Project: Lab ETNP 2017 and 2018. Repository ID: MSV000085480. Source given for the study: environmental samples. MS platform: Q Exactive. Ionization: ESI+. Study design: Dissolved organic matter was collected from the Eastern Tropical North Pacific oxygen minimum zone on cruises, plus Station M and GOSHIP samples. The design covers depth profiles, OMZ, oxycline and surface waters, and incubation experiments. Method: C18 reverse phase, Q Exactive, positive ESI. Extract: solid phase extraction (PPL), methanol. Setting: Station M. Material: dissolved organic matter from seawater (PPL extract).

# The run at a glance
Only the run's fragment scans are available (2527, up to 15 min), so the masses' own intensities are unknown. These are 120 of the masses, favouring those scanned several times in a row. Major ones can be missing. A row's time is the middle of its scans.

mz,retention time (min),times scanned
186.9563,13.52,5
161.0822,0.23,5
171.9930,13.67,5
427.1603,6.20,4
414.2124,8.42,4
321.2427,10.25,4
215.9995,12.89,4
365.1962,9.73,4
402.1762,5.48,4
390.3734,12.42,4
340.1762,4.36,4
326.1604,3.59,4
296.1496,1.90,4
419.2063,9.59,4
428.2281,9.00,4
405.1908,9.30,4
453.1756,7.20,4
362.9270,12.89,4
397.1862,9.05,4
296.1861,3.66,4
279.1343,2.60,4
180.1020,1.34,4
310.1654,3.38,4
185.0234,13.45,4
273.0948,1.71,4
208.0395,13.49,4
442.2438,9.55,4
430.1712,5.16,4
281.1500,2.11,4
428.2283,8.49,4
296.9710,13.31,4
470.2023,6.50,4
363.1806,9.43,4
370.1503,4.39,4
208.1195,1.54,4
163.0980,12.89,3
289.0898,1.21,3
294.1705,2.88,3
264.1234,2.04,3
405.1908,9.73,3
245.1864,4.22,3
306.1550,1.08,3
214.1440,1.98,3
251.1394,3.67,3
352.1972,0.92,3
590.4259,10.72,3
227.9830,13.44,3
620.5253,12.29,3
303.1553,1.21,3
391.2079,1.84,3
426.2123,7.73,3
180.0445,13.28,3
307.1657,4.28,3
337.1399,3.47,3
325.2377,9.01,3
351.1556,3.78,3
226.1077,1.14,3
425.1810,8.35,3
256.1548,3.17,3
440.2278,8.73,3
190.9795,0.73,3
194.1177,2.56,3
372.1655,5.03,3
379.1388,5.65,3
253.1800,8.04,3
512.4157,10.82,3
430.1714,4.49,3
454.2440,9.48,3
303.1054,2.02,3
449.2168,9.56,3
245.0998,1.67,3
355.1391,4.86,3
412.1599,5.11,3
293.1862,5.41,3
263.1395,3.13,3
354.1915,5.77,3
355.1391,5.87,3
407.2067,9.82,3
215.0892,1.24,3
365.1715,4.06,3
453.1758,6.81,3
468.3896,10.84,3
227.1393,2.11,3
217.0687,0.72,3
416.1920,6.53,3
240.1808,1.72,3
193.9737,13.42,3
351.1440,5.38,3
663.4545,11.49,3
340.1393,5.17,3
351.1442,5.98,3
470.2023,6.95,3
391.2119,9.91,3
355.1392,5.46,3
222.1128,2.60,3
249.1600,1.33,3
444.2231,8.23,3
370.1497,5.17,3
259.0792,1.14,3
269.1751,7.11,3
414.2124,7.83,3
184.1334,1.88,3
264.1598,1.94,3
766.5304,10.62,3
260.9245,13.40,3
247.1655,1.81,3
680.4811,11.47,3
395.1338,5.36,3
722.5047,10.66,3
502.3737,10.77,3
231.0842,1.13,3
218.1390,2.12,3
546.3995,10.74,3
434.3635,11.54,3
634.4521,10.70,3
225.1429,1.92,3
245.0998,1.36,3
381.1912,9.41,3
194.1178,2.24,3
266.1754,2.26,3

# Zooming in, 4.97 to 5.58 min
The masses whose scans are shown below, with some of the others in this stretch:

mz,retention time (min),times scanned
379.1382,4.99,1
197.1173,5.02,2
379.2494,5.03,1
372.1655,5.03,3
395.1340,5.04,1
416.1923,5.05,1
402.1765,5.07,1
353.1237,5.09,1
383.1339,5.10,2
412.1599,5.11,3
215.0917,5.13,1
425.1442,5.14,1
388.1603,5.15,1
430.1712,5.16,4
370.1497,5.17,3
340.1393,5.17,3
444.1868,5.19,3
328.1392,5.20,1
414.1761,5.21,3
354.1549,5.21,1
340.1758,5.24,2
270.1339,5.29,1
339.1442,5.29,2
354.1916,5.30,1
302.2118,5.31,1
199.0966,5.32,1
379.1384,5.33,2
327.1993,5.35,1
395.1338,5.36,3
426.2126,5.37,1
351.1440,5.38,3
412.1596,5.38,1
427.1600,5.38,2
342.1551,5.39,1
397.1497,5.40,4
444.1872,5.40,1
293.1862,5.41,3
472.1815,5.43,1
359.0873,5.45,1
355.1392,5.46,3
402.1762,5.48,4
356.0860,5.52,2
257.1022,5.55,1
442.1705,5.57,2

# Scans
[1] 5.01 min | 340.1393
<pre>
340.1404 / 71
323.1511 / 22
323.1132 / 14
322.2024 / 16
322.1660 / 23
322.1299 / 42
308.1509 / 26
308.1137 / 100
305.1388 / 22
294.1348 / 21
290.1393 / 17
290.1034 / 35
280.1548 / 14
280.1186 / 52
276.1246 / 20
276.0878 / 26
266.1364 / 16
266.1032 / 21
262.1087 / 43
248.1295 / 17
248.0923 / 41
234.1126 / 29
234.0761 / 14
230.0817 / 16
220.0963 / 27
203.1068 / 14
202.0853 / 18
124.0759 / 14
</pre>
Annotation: Assigned product ions: 308.1137 C15H18NO6+, 280.1186 C14H18NO5+. Ion formula C16H22NO7+; adduct and structure open.

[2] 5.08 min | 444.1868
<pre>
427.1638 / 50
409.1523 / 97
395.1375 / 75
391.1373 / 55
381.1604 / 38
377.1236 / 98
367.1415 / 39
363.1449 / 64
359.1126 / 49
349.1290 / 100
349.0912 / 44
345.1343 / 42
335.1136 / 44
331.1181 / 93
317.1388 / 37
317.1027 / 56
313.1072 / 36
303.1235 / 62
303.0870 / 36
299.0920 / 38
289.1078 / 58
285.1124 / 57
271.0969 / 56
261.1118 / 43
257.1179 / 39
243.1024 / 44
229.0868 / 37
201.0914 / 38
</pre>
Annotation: Assigned ions: 377.1236 C19H21O8+, 363.1449 C19H23O7+, 349.1290 C18H21O7+, 331.1181 C18H19O6+. Likely formula C20H26O10 ([M+NH4]+, ion C20H30NO10+).

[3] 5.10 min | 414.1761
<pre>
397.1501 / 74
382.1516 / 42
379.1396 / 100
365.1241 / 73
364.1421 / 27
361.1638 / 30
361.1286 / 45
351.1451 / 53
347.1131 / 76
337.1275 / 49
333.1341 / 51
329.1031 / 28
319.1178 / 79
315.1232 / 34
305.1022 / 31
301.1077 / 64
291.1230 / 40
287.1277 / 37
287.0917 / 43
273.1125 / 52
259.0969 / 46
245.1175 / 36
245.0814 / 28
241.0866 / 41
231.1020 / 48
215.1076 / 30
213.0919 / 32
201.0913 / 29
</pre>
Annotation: Ion formula C19H28NO9+; adduct and structure open.

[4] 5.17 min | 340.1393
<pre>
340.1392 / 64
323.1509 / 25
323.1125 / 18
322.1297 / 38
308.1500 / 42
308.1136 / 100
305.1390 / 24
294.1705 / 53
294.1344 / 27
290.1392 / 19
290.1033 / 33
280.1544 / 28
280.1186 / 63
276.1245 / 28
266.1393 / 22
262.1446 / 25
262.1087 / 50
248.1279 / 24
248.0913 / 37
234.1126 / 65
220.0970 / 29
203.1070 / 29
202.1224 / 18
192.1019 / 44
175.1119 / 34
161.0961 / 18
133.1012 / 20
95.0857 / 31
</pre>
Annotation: Fragment formulas: 322.1297 C16H20NO6+, 308.1136 C15H18NO6+, 280.1186 C14H18NO5+, 262.1087 C14H16NO4+, 234.1126 C13H16NO3+, 192.1019 C11H14NO2+. Ion formula C16H22NO7+; adduct and structure open.

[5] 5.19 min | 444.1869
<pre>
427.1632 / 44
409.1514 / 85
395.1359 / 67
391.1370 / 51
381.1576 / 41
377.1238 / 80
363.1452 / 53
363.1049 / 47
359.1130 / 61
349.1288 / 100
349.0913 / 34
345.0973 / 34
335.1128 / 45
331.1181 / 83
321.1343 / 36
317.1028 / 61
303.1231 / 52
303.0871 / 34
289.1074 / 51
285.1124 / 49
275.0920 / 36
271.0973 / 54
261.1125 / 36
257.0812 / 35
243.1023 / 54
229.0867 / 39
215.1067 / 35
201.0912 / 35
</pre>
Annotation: Peaks explained: 349.1288 C18H21O7+, 331.1181 C18H19O6+. Likely formula C20H26O10 ([M+NH4]+, ion C20H30NO10+).

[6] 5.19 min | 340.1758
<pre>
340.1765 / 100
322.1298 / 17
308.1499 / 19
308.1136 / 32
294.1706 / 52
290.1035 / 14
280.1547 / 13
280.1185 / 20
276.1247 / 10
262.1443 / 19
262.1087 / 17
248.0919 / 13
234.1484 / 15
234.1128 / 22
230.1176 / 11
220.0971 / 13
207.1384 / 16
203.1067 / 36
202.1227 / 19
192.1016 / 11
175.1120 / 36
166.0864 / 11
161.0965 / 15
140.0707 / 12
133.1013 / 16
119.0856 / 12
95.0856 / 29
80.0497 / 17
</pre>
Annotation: Fragment formulas: 294.1706 C16H24NO4+, 203.1067 C13H15O2+. Ion formula C17H26NO6+; adduct and structure open. Likely class: Carboxylic acids and derivatives.

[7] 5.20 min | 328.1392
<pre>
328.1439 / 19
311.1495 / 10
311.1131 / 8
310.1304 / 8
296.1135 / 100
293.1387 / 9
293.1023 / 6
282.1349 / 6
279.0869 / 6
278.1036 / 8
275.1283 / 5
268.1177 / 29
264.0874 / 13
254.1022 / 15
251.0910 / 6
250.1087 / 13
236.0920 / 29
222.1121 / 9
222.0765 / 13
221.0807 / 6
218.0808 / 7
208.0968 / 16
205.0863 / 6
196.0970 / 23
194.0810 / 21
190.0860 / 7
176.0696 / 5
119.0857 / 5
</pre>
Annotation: Assigned product ions: 296.1135 C14H18NO6+, 268.1177 C13H18NO5+, 236.0920 C12H14NO4+. Ion formula C15H22NO7+; adduct and structure open.

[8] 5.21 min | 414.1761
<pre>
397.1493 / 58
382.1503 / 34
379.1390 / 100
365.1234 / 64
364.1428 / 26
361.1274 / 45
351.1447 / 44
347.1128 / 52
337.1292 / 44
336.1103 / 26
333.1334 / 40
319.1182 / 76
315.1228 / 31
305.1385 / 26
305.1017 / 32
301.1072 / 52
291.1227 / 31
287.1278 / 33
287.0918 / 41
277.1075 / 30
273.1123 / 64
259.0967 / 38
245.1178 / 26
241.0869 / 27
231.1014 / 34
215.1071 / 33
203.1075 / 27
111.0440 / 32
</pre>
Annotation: Fragments: 397.1493 C19H25O9+, 379.1390 C19H23O8+, 365.1234 C18H21O8+, 347.1128 C18H19O7+, 319.1182 C17H19O6+, 273.1123 C16H17O4+. Ion formula C19H28NO9+; adduct and structure open.

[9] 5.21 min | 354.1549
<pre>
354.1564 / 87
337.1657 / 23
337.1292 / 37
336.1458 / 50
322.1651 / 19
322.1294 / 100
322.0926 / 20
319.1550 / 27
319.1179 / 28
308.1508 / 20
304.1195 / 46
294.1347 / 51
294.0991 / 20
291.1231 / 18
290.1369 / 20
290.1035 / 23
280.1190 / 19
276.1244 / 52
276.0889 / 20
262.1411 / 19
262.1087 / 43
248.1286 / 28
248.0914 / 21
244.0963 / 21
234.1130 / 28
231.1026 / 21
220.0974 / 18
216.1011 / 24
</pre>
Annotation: Likely formula C17H23NO7 ([M+H]+, ion C17H24NO7+).

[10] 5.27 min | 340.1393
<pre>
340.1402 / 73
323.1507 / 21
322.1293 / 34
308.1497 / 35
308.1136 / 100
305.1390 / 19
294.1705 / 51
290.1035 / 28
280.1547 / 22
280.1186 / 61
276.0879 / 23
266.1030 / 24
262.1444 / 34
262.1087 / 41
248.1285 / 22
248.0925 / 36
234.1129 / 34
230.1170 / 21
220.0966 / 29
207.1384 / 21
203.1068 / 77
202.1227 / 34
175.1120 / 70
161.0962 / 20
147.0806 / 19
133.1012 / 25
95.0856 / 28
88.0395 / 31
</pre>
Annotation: Assigned product ions: 308.1136 C15H18NO6+, 280.1186 C14H18NO5+, 203.1068 C13H15O2+, 175.1120 C12H15O+. Ion formula C16H22NO7+; adduct and structure open.

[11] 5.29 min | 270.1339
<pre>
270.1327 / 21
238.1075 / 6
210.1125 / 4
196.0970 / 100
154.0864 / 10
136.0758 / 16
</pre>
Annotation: Assigned product ions: 196.0970 C10H14NO3+, 154.0864 C8H12NO2+, 136.0758 C8H10NO+. Ion formula C13H20NO5+; adduct and structure open.

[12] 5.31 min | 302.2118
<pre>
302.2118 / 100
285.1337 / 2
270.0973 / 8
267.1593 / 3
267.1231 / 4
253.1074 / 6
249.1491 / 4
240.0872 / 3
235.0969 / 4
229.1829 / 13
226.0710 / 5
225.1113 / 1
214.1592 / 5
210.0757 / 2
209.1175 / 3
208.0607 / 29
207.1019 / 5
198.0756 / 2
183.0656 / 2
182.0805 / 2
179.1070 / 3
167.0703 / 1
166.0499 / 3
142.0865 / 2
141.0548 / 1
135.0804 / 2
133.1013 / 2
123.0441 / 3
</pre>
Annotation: Ion formula probably C19H28NO2+. A better scan would help confirm this.

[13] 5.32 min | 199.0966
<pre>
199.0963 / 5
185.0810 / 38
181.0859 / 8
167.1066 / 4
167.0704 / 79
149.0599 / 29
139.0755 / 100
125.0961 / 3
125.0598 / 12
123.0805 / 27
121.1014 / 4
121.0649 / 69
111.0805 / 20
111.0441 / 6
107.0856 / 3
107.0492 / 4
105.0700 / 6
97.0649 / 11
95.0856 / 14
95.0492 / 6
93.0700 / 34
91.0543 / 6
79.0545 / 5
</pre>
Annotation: Assigned ions: 167.0704 C9H11O3+, 139.0755 C8H11O2+. Likely formula C10H14O4 ([M+H]+, ion C10H15O4+).

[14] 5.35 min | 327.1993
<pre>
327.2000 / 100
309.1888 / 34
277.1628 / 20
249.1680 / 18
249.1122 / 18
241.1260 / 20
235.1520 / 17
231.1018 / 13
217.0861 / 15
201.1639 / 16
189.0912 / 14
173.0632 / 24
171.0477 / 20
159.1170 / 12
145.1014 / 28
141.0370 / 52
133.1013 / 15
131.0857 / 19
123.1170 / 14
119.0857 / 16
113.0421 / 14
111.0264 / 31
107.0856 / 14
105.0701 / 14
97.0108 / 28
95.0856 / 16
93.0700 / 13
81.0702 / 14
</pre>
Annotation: Peaks explained: 309.1888 C18H29O2S+, 141.0370 C7H9OS+. Ion formula C18H31O3S+; adduct and structure open.

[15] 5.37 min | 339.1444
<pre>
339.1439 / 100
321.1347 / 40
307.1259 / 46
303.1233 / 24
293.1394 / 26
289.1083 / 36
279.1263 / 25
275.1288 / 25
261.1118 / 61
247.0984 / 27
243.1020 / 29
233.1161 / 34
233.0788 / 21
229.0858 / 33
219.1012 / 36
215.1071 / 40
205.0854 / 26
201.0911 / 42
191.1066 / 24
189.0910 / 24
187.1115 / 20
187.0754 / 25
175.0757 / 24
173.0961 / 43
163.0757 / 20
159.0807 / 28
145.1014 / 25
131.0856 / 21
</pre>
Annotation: Fragment formulas: 261.1118 C15H17O4+, 215.1071 C14H15O2+, 201.0911 C13H13O2+, 173.0961 C12H13O+. Likely formula C17H22O7 ([M+H]+, ion C17H23O7+).

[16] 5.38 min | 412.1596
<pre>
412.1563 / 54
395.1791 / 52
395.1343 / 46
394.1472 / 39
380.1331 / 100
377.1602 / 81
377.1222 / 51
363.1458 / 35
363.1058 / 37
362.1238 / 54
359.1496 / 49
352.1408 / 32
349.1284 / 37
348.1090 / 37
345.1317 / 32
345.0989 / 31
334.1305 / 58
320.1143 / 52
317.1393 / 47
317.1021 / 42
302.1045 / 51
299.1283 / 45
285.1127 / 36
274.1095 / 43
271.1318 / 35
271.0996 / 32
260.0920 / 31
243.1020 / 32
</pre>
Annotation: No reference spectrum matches. No formula scored well. Mass differences fit NH3 to 395.1343, CH4O to 380.1331, H2O + NH3 to 377.1222.

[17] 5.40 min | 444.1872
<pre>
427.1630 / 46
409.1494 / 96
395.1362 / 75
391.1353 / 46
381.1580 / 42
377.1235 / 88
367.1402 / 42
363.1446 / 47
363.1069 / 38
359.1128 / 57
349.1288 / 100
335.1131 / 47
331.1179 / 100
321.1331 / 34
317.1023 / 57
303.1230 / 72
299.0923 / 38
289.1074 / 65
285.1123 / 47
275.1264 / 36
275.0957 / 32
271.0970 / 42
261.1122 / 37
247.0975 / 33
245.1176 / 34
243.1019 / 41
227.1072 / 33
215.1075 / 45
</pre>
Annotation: Fragments: 409.1494 C20H25O9+, 377.1235 C19H21O8+, 359.1128 C19H19O7+, 349.1288 C18H21O7+, 331.1179 C18H19O6+, 303.1230 C17H19O5+. Likely formula C20H26O10 ([M+NH4]+, ion C20H30NO10+).

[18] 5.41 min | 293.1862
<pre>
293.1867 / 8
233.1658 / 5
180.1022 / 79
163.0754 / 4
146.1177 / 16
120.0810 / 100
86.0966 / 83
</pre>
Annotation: Fragments: 233.1658 C14H21N2O+, 180.1022 C10H14NO2+, 146.1177 C7H16NO2+, 120.0810 C8H10N+, 86.0966 C5H12N+. [M+H]+ of C16H24N2O3; a weak lead is COC(=O)C(Cc1ccccc1)NC(=O)C(N)CC(C)C or something close to it.
Chance of each structure for C16H24N2O3 [M+H]+:
- 39% COC(=O)C(Cc1ccccc1)NC(=O)C(N)CC(C)C
- 61% none of these

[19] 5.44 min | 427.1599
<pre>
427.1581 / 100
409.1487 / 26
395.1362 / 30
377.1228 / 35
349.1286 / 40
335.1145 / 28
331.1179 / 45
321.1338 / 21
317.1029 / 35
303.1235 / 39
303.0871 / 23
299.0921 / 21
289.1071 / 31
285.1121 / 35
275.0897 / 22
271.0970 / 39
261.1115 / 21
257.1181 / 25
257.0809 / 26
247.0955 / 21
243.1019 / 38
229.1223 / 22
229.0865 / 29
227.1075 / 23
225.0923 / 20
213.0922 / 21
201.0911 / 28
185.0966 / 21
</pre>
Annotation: Assigned ions: 377.1228 C19H21O8+, 349.1286 C18H21O7+, 331.1179 C18H19O6+, 317.1029 C17H17O6+, 303.1235 C17H19O5+, 243.1019 C15H15O3+. Likely formula C20H26O10 ([M+H]+, ion C20H27O10+).

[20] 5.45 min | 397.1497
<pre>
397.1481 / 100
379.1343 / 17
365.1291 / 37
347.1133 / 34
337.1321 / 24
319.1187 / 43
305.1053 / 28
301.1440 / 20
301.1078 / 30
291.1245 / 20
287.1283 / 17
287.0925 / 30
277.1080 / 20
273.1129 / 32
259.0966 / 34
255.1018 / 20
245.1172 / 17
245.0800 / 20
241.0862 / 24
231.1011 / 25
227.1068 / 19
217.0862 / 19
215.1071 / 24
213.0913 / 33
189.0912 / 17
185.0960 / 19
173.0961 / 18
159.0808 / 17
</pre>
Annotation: Assigned product ions: 347.1133 C18H19O7+, 319.1187 C17H19O6+, 259.0966 C15H15O4+. Likely formula C19H24O9 ([M+H]+, ion C19H25O9+).

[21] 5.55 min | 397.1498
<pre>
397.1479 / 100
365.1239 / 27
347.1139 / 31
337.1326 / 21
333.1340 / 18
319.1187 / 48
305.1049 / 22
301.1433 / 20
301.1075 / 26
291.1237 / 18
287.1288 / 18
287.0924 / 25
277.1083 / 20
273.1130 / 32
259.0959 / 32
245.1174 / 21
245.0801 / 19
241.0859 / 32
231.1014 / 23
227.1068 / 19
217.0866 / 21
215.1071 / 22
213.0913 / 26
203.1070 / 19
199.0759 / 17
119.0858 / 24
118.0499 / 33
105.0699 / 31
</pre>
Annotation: Fragment formulas: 319.1187 C17H19O6+, 273.1130 C16H17O4+, 259.0959 C15H15O4+, 105.0699 C8H9+. Likely formula C19H24O9 ([M+H]+, ion C19H25O9+).

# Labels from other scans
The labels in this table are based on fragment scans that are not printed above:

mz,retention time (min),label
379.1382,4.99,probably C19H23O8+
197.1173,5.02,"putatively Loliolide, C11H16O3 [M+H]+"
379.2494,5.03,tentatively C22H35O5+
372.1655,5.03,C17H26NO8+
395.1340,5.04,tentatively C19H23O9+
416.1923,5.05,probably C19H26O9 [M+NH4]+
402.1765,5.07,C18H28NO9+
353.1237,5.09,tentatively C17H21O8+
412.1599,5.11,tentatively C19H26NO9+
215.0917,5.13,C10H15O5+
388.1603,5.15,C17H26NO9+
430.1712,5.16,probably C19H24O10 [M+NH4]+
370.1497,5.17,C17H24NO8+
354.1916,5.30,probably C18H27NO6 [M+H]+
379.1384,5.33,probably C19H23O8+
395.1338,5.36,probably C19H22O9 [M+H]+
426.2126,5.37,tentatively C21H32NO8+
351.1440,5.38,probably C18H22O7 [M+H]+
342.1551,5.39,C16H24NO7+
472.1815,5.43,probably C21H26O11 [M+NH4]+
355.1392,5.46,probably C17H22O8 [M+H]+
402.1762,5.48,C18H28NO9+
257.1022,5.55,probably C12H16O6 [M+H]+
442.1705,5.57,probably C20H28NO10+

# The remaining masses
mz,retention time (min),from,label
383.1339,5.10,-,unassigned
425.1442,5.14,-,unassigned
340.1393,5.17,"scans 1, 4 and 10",C16H22NO7+
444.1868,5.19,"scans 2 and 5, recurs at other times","probably C20H26O10 [M+NH4]+ (perhaps background, or a peak's tail)"
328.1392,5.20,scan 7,C15H22NO7+
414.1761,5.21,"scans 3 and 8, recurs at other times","C19H28NO9+ (perhaps background, or a peak's tail)"
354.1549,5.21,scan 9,probably C17H23NO7 [M+H]+
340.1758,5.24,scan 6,C17H26NO6+
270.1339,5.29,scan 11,C13H20NO5+
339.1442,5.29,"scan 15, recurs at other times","probably C17H22O7 [M+H]+ (perhaps background, or a peak's tail)"
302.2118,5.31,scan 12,tentatively C19H28NO2+
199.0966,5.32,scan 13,probably C10H14O4 [M+H]+
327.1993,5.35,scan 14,C18H31O3S+
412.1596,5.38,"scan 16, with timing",probably [M+NH4]+ of the molecule that gives 395.1338 (C19H22O9)
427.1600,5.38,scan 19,probably C20H26O10 [M+H]+
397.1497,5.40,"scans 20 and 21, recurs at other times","probably C19H24O9 [M+H]+ (perhaps background, or a peak's tail)"
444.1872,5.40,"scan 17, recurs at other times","probably C20H26O10 [M+NH4]+ (perhaps background, or a peak's tail)"
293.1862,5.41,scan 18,"tentatively COC(=O)C(Cc1ccccc1)NC(=O)C(N)CC(C)C or an isomer, C16H24N2O3 [M+H]+"
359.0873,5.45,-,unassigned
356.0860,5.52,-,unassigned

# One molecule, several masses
- At 5.36 min, 2 masses probably come from one molecule, C19H22O9: 395.1338 [M+H]+ and 412.1596 [M+NH4]+.